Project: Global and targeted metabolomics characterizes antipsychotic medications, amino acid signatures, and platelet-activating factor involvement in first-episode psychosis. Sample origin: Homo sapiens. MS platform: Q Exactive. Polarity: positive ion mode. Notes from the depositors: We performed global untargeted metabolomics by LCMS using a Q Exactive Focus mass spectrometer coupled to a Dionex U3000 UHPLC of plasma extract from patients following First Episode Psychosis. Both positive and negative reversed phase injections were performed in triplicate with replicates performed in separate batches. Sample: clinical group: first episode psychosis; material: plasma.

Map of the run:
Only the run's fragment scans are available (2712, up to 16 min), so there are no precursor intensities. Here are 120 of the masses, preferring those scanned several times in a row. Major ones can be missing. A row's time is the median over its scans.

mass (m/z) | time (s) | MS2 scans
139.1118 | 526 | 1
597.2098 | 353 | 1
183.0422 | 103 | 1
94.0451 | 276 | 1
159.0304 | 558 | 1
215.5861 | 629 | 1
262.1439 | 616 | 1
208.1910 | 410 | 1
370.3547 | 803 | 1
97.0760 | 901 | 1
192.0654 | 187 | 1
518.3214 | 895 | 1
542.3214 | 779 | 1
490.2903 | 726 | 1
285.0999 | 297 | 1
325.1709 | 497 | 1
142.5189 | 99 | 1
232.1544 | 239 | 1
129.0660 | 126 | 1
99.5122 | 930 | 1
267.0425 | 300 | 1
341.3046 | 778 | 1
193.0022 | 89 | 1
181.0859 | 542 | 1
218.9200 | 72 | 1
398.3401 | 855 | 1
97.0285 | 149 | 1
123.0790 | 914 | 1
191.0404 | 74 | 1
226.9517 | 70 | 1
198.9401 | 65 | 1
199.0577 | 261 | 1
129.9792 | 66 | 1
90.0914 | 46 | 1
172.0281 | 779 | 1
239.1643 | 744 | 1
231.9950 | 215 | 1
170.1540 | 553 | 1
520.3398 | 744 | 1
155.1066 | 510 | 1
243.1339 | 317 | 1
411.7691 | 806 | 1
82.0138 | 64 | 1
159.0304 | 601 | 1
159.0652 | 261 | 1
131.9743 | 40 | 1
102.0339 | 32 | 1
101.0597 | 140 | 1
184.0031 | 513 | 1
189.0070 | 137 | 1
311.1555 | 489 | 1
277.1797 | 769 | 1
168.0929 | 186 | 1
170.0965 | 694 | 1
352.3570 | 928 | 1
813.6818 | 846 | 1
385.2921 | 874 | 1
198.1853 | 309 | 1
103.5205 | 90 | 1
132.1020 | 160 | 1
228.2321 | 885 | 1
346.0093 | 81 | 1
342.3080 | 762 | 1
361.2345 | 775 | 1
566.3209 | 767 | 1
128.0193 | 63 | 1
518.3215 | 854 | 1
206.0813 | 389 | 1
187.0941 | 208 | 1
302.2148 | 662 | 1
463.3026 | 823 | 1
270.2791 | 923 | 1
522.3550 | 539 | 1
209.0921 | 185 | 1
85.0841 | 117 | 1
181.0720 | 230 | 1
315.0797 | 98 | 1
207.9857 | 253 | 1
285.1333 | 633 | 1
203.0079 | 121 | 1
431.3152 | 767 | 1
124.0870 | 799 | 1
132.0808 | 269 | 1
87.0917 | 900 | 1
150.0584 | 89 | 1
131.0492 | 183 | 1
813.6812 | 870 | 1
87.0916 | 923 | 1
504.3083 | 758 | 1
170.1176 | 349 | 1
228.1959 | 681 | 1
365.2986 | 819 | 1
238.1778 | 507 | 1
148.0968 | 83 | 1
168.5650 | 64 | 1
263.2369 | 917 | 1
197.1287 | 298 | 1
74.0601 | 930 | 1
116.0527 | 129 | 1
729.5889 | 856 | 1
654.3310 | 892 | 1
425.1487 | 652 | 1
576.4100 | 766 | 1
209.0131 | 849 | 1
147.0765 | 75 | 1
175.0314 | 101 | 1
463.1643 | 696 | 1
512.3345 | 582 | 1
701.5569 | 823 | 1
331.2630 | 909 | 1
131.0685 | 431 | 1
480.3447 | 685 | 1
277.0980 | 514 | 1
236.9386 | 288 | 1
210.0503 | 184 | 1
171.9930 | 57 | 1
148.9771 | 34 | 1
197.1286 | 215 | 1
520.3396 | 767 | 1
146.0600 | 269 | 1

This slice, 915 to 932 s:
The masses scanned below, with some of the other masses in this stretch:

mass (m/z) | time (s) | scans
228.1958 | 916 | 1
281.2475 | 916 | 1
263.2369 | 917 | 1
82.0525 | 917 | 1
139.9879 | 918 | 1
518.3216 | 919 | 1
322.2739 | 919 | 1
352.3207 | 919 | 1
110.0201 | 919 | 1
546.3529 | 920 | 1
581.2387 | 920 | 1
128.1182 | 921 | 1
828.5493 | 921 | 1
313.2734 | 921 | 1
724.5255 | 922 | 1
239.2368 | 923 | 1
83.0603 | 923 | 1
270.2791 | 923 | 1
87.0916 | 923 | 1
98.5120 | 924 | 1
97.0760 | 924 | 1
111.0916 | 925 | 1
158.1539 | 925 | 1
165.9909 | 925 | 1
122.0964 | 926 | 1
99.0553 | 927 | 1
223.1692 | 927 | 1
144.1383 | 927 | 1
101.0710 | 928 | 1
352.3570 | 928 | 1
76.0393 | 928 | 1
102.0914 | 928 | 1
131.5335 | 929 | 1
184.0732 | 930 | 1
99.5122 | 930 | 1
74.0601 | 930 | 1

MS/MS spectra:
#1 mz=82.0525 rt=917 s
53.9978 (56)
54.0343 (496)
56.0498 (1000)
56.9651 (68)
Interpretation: Small ions: 54.0343 C3H4N+.

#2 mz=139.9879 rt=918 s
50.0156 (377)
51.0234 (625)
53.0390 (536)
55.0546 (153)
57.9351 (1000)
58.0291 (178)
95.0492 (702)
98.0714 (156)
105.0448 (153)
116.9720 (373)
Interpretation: No confident match or formula.

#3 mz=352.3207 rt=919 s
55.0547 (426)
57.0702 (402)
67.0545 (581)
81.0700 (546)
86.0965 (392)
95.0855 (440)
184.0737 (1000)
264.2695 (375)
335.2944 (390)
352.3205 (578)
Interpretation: Mass differences fit NH3 to 335.2944. Small ions: 95.0855 C7H11+, 86.0965 C5H12N+, 81.0700 C6H9+, 67.0545 C5H7+, 57.0702 C4H9+, 55.0547 C4H7+.

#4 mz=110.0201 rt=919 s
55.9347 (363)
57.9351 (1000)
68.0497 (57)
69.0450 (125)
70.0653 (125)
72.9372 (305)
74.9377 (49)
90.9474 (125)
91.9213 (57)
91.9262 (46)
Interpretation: Likely inorganic or metal-containing ion. Confidence 0.80.

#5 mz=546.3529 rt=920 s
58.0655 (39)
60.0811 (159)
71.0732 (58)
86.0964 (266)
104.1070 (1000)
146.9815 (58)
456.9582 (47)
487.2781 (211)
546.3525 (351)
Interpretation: Likely formula C26H54NO7P ([M+Na]+, ion C26H54NNaO7P+). Confidence 0.99.
Annotated peaks: 60.0811 C3H10N+; 86.0964 C5H12N+; 104.1070 C5H14NO+; 146.9815 C2H5NaO4P+; 487.2781 C23H45NaO7P+ (loss of C3H9N); 546.3525 C26H54NNaO7P+ precursor

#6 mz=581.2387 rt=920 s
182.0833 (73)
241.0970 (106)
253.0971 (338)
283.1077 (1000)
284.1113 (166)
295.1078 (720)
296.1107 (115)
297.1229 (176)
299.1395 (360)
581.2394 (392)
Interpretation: Tentative composition C33H33N4O6+. Confidence 0.64.
Annotated peaks: 241.0970 C14H13N2O2+; 253.0971 C15H13N2O2+; 283.1077 C16H15N2O3+; 295.1078 C17H15N2O3+; 297.1229 C17H17N2O3+; 299.1395 C17H19N2O3+; 581.2394 C33H33N4O6+ precursor

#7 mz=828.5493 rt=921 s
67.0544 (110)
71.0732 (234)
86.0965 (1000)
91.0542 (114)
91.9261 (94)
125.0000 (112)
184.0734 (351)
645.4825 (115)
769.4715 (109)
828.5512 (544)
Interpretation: Likely formula C46H80NO8P ([M+Na]+, ion C46H80NNaO8P+). This scan alone may not settle the call. Confidence 0.77.
Annotated peaks: 67.0544 C5H7+; 86.0965 C5H12N+; 91.0542 C7H7+; 828.5512 C46H80NNaO8P+ precursor

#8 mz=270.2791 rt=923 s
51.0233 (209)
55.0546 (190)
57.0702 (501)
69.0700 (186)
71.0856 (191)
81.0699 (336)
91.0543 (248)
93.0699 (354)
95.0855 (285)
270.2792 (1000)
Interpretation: Tentative composition C17H36NO+. Confidence 0.69.
Annotated peaks: 51.0233 C4H3+; 55.0546 C4H7+; 57.0702 C4H9+; 69.0700 C5H9+; 71.0856 C5H11+ (loss of C12H25NO); 81.0699 C6H9+; 93.0699 C7H9+; 95.0855 C7H11+; 270.2792 C17H36NO+ precursor

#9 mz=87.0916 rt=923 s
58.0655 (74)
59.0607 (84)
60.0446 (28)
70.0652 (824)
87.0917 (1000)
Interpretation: Tentatively Piperazine, C1CNCCN1 (C4H10N2, [M+H]+). Confidence 0.70.
Candidates for C4H10N2 [M+H]+, with the chance of each: Piperazine, C1CNCCN1: 0.70; pyrrolidin-3-amine, NC1CCNC1: 0.04; not listed: 0.26
Annotated peaks: 58.0655 C3H8N+ (loss of CH3N); 59.0607 C2H7N2+ (loss of C2H4); 70.0652 C4H8N+ (loss of NH3); 87.0917 C4H11N2+ precursor

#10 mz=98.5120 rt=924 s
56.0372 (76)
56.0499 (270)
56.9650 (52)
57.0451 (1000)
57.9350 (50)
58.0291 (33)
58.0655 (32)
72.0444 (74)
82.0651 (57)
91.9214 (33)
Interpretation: No confident match or formula.

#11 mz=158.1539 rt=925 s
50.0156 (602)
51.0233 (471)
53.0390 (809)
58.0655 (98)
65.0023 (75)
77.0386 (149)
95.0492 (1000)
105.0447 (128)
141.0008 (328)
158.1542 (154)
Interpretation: Small ions: 58.0655 C3H8N+.

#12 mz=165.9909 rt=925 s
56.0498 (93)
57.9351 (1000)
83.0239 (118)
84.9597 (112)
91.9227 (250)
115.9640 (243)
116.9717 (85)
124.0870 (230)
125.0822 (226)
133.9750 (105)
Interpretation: Likely inorganic or metal-containing ion. Confidence 0.80.

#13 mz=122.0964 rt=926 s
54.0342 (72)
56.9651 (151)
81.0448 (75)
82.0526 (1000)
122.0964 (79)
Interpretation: Composition C8H12N+; not identified further. Some main peaks are unassigned, so the spectrum may be mixed.

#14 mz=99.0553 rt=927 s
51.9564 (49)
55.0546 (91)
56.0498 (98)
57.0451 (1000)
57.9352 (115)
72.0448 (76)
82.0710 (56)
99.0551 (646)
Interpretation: Likely formula C4H6N2O ([M+H]+, ion C4H7N2O+). Confidence 0.90.
Candidates, with the chance of each: N-cyano-N-methylacetamide, CC(=O)N(C)C#N as [M+H]+: 0.06; CC(=O)NNC(C)=O as [M+H-H2O]+: 0.06; not listed: 0.88
Annotated peaks: 56.0498 C3H6N+ (loss of HNCO); 57.0451 C2H5N2+ (loss of C2H2O); 72.0448 C3H6NO+ (loss of HCN); 99.0551 C4H7N2O+ precursor

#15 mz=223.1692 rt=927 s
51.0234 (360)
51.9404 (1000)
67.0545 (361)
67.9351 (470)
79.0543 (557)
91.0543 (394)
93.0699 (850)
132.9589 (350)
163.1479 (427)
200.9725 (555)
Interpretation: Likely formula C14H22O2 ([M+H]+, ion C14H23O2+). Confidence 0.74.
Annotated peaks: 51.0234 C4H3+ (loss of C10H20O2); 67.0545 C5H7+ (loss of C9H16O2); 79.0543 C6H7+ (loss of C8H16O2); 91.0543 C7H7+ (loss of C7H16O2); 93.0699 C7H9+ (loss of C7H14O2); 163.1479 C12H19+ (loss of C2H4O2)

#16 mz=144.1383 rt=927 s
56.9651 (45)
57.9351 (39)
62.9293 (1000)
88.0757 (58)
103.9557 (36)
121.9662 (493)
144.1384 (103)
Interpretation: Tentative composition C8H18NO+. This spectrum alone may not be enough to confirm it. Some main peaks are unassigned, so the spectrum may be mixed.

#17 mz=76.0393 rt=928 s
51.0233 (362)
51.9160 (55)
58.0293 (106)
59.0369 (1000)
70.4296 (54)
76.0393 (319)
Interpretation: Likely formula C2H5NO2 ([M+H]+, ion C2H6NO2+). Confidence 0.98.
Annotated peaks: 58.0293 C2H4NO+ (loss of H2O); 76.0393 C2H6NO2+ precursor

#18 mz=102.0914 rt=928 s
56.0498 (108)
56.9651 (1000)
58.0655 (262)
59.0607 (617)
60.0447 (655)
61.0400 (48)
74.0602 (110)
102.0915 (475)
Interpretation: Composition C5H12NO+; not identified further.

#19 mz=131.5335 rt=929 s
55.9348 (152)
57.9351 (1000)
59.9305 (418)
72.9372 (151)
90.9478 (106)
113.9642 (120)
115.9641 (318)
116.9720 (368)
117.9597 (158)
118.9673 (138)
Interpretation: Likely inorganic or metal-containing ion. Confidence 0.80.

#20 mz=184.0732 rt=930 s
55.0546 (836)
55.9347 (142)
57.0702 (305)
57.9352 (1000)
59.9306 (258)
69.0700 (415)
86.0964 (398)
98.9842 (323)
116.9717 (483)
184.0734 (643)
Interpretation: Composition C5H15NO4P+; not identified further. This scan alone may not settle the call. Confidence 0.96.
Candidates, with the chance of each: Phosphocholine, C[N+](C)(C)CCOP(=O)([O-])O as [M]+: 0.09; trimethyl(1-phosphonooxyethyl)azanium, CC(OP(=O)(O)O)[N+](C)(C)C as [M]+: 0.04; not listed: 0.87
Annotated peaks: 55.0546 C4H7+; 57.0702 C4H9+ (loss of CH6NO4P); 69.0700 C5H9+; 86.0964 C5H12N+ (loss of H3PO4); 98.9842 H4O4P+ (loss of C5H11N); 184.0734 C5H15NO4P+ precursor

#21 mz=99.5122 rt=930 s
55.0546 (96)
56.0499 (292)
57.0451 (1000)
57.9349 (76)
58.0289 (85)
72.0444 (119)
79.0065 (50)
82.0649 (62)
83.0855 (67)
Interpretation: Unknown.

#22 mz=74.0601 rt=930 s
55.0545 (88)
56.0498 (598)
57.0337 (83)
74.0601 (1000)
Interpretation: Likely formula C3H7NO ([M+H]+, ion C3H8NO+). Confidence 0.93.
Candidates for C3H7NO [M+H]+, with the chance of each: Aminoacetone, CC(=O)CN: 0.24; Acetone oxime, CC(C)=NO: 0.06; N-Methylacetamide, CNC(C)=O: 0.03; 3-Aminopropanal, NCCC=O: 0.03; not listed: 0.64
Annotated peaks: 56.0498 C3H6N+ (loss of H2O); 57.0337 C3H5O+ (loss of NH3); 74.0601 C3H8NO+ precursor

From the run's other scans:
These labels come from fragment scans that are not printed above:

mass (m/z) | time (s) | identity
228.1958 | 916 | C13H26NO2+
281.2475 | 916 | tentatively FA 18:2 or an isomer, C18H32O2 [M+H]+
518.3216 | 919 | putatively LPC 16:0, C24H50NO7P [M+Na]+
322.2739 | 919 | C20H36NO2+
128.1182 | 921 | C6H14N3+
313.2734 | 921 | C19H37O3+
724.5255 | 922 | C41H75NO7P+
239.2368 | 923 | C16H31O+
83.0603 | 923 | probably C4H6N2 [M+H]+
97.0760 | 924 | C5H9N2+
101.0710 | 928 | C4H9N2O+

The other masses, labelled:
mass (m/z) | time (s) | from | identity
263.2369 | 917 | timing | probably [M+H-H2O]+ of the molecule that gives 281.2475 (tentatively FA 18:2 or an isomer)
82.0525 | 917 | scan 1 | unknown
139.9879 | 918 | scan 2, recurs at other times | unknown (perhaps background, or a peak's tail)
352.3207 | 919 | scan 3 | unknown
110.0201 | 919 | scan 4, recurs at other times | probably an inorganic or metal-containing ion (perhaps background, or a peak's tail)
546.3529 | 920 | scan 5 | probably C26H54NO7P [M+Na]+
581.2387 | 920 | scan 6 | tentatively C33H33N4O6+
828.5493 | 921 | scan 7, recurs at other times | probably C46H80NO8P [M+Na]+ (perhaps background, or a peak's tail)
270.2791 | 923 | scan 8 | tentatively C17H36NO+
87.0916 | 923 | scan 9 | tentatively Piperazine, C4H10N2 [M+H]+
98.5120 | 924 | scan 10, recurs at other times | unknown (perhaps background, or a peak's tail)
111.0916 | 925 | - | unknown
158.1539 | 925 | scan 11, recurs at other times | unknown (perhaps background, or a peak's tail)
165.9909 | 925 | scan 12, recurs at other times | probably an inorganic or metal-containing ion (perhaps background, or a peak's tail)
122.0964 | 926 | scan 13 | probably C8H12N+ (the spectrum may be mixed)
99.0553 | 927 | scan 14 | probably C4H6N2O [M+H]+
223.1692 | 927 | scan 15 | probably C14H22O2 [M+H]+
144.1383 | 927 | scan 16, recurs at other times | tentatively C8H18NO+ (the spectrum may be mixed) (perhaps background, or a peak's tail)
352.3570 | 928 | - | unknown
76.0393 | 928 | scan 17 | probably C2H5NO2 [M+H]+
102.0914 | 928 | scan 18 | probably C5H12NO+
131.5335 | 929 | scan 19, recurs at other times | probably an inorganic or metal-containing ion (perhaps background, or a peak's tail)
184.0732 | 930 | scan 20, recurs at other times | probably C5H15NO4P+ (perhaps background, or a peak's tail)
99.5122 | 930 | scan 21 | unknown
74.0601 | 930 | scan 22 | probably C3H7NO [M+H]+

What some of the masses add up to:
- At 916 s, 2 masses probably come from one molecule, tentatively FA 18:2 or an isomer (C18H32O2): 281.2475 [M+H]+ and 263.2369 [M+H-H2O]+.